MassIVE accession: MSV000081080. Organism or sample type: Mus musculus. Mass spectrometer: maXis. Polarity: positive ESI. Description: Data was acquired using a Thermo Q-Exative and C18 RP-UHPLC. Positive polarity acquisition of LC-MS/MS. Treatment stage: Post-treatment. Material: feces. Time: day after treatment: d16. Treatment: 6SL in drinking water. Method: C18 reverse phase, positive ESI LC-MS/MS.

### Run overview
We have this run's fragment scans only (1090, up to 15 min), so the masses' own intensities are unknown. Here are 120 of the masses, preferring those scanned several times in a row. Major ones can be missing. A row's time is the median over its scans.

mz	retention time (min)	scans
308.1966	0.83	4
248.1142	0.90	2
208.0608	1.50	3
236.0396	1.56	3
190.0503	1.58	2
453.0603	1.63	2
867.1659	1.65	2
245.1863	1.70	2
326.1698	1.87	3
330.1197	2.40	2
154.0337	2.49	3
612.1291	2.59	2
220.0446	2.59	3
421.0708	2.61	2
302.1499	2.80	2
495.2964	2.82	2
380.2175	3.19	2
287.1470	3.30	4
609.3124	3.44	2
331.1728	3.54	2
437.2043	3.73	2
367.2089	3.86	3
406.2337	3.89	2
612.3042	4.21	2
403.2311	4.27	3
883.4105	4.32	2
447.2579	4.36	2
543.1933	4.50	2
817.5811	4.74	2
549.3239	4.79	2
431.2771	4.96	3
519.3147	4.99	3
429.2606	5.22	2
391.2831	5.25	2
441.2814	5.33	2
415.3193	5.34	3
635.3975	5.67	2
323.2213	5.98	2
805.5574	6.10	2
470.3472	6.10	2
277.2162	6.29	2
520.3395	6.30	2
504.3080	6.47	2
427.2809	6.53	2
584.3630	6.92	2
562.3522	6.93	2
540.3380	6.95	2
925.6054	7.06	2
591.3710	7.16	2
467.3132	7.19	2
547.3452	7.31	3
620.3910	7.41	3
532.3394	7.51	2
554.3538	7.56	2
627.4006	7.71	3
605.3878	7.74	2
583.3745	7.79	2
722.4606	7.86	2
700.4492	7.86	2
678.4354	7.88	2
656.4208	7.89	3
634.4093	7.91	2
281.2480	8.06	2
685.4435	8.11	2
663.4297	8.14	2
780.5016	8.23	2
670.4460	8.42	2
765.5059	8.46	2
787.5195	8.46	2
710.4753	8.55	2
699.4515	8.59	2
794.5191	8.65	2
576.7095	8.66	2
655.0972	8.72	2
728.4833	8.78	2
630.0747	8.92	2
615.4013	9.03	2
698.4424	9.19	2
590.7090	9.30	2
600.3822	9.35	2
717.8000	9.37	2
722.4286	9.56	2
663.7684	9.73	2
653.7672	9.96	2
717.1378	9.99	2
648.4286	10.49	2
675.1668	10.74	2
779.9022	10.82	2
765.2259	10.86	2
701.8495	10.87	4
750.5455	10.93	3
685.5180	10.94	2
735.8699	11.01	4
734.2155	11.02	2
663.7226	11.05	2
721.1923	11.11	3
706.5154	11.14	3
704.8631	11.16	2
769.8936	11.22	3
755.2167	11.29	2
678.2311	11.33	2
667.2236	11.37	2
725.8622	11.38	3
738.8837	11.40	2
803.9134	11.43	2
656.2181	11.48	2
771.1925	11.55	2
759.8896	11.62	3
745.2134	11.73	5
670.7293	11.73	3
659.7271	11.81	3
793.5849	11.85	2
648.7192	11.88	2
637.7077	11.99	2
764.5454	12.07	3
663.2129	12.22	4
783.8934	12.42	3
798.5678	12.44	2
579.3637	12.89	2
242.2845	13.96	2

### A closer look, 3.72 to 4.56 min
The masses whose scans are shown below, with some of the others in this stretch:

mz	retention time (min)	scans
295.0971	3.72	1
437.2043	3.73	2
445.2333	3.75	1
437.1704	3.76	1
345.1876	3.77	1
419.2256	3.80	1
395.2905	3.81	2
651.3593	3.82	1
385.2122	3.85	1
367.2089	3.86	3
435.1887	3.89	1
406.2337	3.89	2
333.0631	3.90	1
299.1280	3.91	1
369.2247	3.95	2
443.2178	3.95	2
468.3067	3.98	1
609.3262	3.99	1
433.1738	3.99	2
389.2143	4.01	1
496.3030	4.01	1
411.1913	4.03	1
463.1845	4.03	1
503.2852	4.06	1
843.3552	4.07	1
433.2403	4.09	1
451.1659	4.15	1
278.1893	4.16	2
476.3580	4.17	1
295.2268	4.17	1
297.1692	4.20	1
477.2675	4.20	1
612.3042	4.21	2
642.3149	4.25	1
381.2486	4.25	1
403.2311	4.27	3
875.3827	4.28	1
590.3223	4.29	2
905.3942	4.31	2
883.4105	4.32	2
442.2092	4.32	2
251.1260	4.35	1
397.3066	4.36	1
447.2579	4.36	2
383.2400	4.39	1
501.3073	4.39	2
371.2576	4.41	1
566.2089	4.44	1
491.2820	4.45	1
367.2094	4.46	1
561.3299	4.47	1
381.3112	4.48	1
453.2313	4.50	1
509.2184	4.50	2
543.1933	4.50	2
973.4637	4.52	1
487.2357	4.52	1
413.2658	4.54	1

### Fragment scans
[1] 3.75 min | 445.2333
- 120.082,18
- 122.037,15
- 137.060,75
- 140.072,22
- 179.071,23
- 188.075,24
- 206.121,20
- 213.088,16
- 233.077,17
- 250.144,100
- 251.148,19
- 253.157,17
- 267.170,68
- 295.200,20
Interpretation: Tentatively JBIR-94, COc1cc(CCC(=O)NCCCCNC(=O)CCc2ccc(O)c(OC)c2)ccc1O or a related isomer (C24H32N2O6, [M+H]+).
Ranked candidates for C24H32N2O6 [M+H]+:
  0.40 JBIR-94, COc1cc(CCC(=O)NCCCCNC(=O)CCc2ccc(O)c(OC)c2)ccc1O
  0.60 none of these

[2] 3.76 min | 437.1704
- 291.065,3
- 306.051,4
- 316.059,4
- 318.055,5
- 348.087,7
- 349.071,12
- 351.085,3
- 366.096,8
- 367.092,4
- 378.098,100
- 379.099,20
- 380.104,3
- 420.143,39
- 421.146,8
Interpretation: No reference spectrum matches. Candidate ion formulas, none certain: C24H25N2O6+, score 0.72; C16H29N4O8S+, score 0.25. Neutral losses: NH3 to 420.143, C3H9N to 378.098.

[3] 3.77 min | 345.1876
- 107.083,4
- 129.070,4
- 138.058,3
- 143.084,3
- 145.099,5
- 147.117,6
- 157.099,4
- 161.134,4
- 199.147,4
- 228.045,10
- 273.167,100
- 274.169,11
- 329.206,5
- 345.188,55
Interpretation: Likely formula C15H30O7 ([M+Na]+, ion C15H30NaO7+). This scan alone may not settle the call.
Ranked candidates for C15H30O7 [M+Na]+:
  0.18 CC(O)COC(C)COC(C)COC(C)COCCC(=O)O
  0.10 CC(O)COC(C)COC(C)COC(C)COC(C)C(=O)O (in silico)
  0.06 CCCCOCCOCCOCCOCCOCCC(=O)O
  0.66 none of these

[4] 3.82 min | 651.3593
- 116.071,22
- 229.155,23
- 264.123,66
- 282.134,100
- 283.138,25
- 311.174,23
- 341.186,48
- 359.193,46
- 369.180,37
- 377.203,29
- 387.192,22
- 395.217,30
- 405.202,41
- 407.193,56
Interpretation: Likely formula C32H50N4O10 ([M+H]+, ion C32H51N4O10+).

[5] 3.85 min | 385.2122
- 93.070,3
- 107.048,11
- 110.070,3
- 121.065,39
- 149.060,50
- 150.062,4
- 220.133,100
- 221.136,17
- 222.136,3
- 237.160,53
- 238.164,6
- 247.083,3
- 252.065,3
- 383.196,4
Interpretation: Composition C22H29N2O4+; not identified further.

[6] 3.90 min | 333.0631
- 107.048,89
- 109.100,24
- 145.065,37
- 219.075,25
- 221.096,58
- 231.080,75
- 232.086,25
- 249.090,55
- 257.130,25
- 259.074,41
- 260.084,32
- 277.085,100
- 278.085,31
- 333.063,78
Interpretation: Likely metal adduct ion.

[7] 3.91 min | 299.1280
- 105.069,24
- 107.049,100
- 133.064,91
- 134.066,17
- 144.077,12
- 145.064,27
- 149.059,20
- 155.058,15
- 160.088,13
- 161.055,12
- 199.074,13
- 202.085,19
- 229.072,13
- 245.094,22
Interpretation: Composition C18H19O4+; not identified further.
Ranked candidates for C18H18O4 [M+H]+:
  0.21 Enterolactone, O=C1OCC(Cc2cccc(O)c2)C1Cc1cccc(O)c1
  0.04 3,4-bis[(4-hydroxyphenyl)methyl]oxolan-2-one, O=C1OCC(Cc2ccc(O)cc2)C1Cc1ccc(O)cc1
  0.75 none of these

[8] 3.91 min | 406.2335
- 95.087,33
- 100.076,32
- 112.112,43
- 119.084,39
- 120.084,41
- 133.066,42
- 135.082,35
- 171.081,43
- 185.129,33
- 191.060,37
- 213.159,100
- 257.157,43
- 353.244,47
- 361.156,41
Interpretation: Ion formula probably C21H32N3O5+.

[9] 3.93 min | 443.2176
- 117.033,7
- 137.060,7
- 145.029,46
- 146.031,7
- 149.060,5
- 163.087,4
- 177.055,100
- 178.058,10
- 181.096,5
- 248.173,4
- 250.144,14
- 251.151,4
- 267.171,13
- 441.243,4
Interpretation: Composition C24H31N2O6+; not identified further.

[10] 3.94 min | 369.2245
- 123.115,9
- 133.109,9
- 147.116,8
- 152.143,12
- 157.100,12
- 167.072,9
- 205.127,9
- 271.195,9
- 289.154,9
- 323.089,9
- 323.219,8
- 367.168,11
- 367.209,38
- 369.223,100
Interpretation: Ion formula probably C18H34NaO6+. The call may need more than this one scan.

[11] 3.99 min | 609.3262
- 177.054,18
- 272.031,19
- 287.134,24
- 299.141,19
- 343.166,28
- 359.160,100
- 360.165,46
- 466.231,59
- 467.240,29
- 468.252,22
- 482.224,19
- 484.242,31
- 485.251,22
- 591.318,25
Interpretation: Likely formula C33H44N4O7 ([M+H]+, ion C33H45N4O7+). Class: Tetrapyrroles and derivatives. This scan alone may not settle the call.

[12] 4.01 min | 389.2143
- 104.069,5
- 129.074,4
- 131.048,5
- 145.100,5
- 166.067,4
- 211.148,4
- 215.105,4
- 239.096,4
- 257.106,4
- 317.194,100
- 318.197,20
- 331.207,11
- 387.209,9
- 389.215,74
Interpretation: Ion formula probably C17H34NaO8+. This scan alone may not settle the call.
Ranked candidates for C17H34O8 [M+Na]+:
  0.27 CCCCOCCOCCOCCOCCOCCOCCC(=O)O
  0.73 none of these

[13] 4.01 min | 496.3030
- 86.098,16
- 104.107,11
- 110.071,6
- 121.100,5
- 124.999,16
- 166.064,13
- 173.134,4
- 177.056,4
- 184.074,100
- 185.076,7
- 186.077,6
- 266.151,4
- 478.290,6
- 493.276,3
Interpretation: Likely formula C23H46NO8P ([M+H]+, ion C23H47NO8P+). Class: Glycerophospholipids.

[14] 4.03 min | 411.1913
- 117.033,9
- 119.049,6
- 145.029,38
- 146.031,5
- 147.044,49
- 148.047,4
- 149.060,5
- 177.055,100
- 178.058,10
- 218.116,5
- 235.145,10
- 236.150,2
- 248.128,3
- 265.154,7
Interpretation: Likely COc1cc(C=CC(=O)NCCCCNC(=O)C=Cc2ccc(O)cc2)ccc1O (C23H26N2O5, [M+H]+).
Ranked candidates for C23H26N2O5 [M+H]+:
  0.72 COc1cc(C=CC(=O)NCCCCNC(=O)C=Cc2ccc(O)cc2)ccc1O
  0.04 Coumaroyl feruloylputrescine, COc1cc(C=CC(=O)N(CCCCN)C(=O)C=Cc2ccc(O)cc2)ccc1O
  0.24 none of these

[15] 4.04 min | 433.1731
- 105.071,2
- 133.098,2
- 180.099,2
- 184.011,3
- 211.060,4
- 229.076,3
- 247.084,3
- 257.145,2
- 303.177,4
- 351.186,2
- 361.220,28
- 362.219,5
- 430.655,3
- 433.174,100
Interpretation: Elutes with scan 14, and together they fit one molecule, C23H26N2O5, as [M+H]+ there and [M+Na]+ here. The ion is then C23H26N2NaO5+.

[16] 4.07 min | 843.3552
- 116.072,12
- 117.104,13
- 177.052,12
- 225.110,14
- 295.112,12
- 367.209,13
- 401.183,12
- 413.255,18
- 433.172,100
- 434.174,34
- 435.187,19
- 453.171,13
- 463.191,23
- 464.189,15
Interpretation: Comes out with scan 14, and together they fit one molecule, C23H26N2O5, as [M+H]+ there and [2M+Na]+ here. The ion is then C46H52N4NaO10+.

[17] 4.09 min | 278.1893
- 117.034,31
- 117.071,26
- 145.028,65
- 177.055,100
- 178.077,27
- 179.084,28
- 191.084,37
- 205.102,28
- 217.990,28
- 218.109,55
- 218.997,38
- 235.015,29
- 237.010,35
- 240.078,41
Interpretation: Probably not a sample metabolite as such: calcium adduct ion, CaC14H31ONa+.

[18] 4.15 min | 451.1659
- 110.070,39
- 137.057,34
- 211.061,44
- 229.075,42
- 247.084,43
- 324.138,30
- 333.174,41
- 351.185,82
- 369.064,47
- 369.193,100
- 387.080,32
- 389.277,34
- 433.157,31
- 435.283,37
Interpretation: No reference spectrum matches. No formula scored well.

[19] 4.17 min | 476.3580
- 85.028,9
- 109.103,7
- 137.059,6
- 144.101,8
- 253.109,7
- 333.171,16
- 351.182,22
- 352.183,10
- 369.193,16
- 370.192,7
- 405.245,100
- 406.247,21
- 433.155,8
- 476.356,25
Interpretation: Ion formula probably C25H50NO7+. Much of the strong signal is not assigned to this ion.

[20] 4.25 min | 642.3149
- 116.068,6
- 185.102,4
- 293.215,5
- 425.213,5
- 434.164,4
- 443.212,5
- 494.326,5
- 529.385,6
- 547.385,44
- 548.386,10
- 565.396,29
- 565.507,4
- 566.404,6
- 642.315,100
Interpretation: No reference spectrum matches. No formula scored well.

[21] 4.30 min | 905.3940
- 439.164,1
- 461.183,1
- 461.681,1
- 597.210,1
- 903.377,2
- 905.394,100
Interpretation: Ion formula probably C49H54N8NaO8+.

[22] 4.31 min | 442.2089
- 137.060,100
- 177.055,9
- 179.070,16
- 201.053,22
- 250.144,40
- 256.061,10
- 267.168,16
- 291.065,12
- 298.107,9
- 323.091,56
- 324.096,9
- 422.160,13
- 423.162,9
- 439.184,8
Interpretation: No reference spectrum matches. No formula scored well.

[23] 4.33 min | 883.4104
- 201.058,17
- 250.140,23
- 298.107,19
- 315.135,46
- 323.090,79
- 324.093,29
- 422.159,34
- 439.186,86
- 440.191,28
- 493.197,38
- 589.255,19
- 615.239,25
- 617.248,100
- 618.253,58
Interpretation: Tentatively Velpatasvir, COCC1CC(c2ncc(-c3ccc4c(c3)COc3cc5c(ccc6nc(C7CCC(C)N7C(=O)C(NC(=O)OC)C(C)C)[nH]c65)cc3-4)[nH]2)N(C(=O)C(NC(=O)OC)c2ccccc2)C1 (C49H54N8O8, [M+H]+). This ion alone may not settle the call.

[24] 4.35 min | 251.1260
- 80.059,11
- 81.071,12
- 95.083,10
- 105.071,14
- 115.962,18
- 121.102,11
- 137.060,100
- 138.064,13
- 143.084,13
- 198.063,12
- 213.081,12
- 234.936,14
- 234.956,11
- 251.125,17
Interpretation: Ion formula probably C12H20NaO4+. This scan alone may not settle the call.

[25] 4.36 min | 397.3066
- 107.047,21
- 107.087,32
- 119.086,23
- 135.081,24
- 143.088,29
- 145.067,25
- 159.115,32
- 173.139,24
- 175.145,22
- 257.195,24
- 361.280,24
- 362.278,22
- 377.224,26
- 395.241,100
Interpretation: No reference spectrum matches. No formula scored well. Small ions: 173.139 C7H17N4O+, 135.081 C9H11O+, 119.086 C9H11+.

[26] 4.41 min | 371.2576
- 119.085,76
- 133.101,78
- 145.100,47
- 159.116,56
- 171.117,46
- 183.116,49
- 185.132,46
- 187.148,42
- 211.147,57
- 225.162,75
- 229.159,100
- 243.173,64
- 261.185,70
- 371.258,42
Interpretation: Composition C24H35O3+; not identified further.
Ranked candidates for C24H38O5 [M+H-2H2O]+:
  0.08 3-Dehydrocholic acid, CC(CCC(=O)O)C1CCC2C3C(O)CC4CC(=O)CCC4(C)C3CC(O)C12C
  0.07 CC(CCC(=O)O)C1CCC2C3CCC4CC(O)CC(=O)C4(C)C3CC(O)C12C
  0.85 none of these

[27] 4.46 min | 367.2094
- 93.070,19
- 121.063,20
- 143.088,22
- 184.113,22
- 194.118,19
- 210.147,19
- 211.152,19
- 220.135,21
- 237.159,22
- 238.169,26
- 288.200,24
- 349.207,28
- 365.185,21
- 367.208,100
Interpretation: Ion formula probably C18H32NaO6+. This scan alone may not settle the call. Much of the strong signal is not assigned to this ion.

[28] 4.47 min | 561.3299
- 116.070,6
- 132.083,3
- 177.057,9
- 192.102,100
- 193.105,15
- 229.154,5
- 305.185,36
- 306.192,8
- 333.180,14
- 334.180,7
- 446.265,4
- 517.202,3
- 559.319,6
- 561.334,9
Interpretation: Ion formula probably C29H45N4O7+.

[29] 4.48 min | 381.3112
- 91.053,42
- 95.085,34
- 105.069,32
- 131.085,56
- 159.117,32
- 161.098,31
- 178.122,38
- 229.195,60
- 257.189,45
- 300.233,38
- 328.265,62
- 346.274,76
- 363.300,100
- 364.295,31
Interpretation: Ion formula probably C22H41N2O3+.

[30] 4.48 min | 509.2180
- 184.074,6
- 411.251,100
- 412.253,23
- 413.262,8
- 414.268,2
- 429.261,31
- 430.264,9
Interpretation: Likely formula C24H38O8S ([M+Na]+, ion C24H38NaO8S+). Class: Steroids and steroid derivatives.
Ranked candidates for C24H38O8S [M+Na]+:
  0.13 CC(CCC(=O)O)C1CCC2C3C(O)CC4CC(OS(=O)(=O)O)CCC4(C)C3CC(=O)C12C (in silico)
  0.13 CC(CCC(=O)O)C1CCC2C3C(OS(=O)(=O)O)CC4CC(=O)CCC4(C)C3CC(O)C12C
  0.03 CC(CCC(=O)O)C1CCC2C3C(=O)CC4CC(O)CCC4(C)C3CC(OS(=O)(=O)O)C12C (in silico)
  0.71 none of these

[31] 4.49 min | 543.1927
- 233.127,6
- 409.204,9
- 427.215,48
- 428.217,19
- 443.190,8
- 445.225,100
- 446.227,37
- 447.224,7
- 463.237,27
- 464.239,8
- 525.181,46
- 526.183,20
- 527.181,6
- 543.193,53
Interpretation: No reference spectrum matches. No formula scored well. Neutral losses: H2O to 525.181, SO3 to 463.237.

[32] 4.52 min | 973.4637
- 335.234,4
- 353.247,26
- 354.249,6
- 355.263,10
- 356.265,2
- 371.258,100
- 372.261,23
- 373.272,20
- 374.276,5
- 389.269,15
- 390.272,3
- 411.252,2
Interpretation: Ion formula probably C48H77O16S2+. This ion alone may not settle the call.

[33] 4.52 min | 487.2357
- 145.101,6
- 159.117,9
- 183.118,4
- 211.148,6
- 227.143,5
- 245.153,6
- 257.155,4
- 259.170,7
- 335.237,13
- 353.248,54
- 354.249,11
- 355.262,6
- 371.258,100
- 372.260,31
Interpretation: Appears at about the same time as scan 30, and together they fit one molecule, C24H38O8S, as [M+Na]+ there and [M+H]+ here. So this ion is probably C24H39O8S+.

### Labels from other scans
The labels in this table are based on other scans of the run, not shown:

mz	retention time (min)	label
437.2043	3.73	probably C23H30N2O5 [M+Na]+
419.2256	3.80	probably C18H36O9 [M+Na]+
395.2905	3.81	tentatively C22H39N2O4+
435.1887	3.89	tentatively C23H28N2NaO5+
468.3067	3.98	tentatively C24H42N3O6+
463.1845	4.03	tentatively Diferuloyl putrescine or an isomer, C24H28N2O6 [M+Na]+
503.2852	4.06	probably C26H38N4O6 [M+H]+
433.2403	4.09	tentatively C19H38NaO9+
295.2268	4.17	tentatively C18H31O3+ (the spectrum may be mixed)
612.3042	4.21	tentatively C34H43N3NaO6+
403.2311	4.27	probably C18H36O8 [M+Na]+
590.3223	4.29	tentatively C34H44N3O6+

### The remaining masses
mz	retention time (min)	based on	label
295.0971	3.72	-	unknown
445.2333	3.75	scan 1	tentatively JBIR-94 or an isomer, C24H32N2O6 [M+H]+
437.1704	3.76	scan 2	unknown
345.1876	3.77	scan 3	probably C15H30O7 [M+Na]+
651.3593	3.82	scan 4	probably C32H50N4O10 [M+H]+
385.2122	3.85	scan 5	C22H29N2O4+
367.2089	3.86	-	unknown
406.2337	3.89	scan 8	tentatively C21H32N3O5+
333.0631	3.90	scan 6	probably a metal adduct ion
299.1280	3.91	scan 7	C18H19O4+
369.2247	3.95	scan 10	tentatively C18H34NaO6+
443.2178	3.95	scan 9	C24H31N2O6+
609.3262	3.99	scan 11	probably C33H44N4O7 [M+H]+
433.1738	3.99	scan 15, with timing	probably [M+Na]+ of the molecule that gives 411.1913 (C23H26N2O5)
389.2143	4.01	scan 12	tentatively C17H34NaO8+
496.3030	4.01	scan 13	probably C23H46NO8P [M+H]+
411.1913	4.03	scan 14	likely COc1cc(C=CC(=O)NCCCCNC(=O)C=Cc2ccc(O)cc2)ccc1O, C23H26N2O5 [M+H]+
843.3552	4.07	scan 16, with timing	probably [2M+Na]+ of the molecule that gives 411.1913 (C23H26N2O5)
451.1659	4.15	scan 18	unknown
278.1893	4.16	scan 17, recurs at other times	probably a calcium adduct ion (perhaps background, or a peak's tail)
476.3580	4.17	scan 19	tentatively C25H50NO7+ (the spectrum may be mixed)
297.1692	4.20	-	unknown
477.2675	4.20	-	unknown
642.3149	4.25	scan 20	unknown
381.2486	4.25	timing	probably [M+H]+ of the molecule that gives 403.2311 (C18H36O8)
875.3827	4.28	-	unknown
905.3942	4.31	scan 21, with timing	probably [M+Na]+ of the molecule that gives 883.4105 (tentatively Velpatasvir)
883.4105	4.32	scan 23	tentatively Velpatasvir, C49H54N8O8 [M+H]+
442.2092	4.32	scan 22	unknown
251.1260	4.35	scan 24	tentatively C12H20NaO4+
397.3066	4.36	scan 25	unknown
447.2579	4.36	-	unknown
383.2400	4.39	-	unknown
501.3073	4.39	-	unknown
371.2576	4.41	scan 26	C24H35O3+
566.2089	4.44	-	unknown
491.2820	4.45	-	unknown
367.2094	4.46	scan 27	tentatively C18H32NaO6+ (the spectrum may be mixed)
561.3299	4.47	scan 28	tentatively C29H45N4O7+
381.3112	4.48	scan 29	tentatively C22H41N2O3+
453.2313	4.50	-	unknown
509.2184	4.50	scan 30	probably C24H38O8S [M+Na]+
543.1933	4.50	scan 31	unknown
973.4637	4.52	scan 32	tentatively C48H77O16S2+
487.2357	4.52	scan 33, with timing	probably [M+H]+ of the molecule that gives 509.2184 (C24H38O8S)
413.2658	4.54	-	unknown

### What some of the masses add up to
- At 4.03 min, 3 masses probably come from one molecule, likely COc1cc(C=CC(=O)NCCCCNC(=O)C=Cc2ccc(O)cc2)ccc1O (C23H26N2O5): 411.1913 [M+H]+, 433.1738 [M+Na]+ and 843.3552 [2M+Na]+.
- At 4.27 min, 2 masses probably come from one molecule, C18H36O8: 403.2311 [M+Na]+ and 381.2486 [M+H]+.
- At 4.32 min, 2 masses probably come from one molecule, tentatively Velpatasvir (C49H54N8O8): 883.4105 [M+H]+ and 905.3942 [M+Na]+.
- At 4.50 min, 2 masses probably come from one molecule, C24H38O8S: 509.2184 [M+Na]+ and 487.2357 [M+H]+.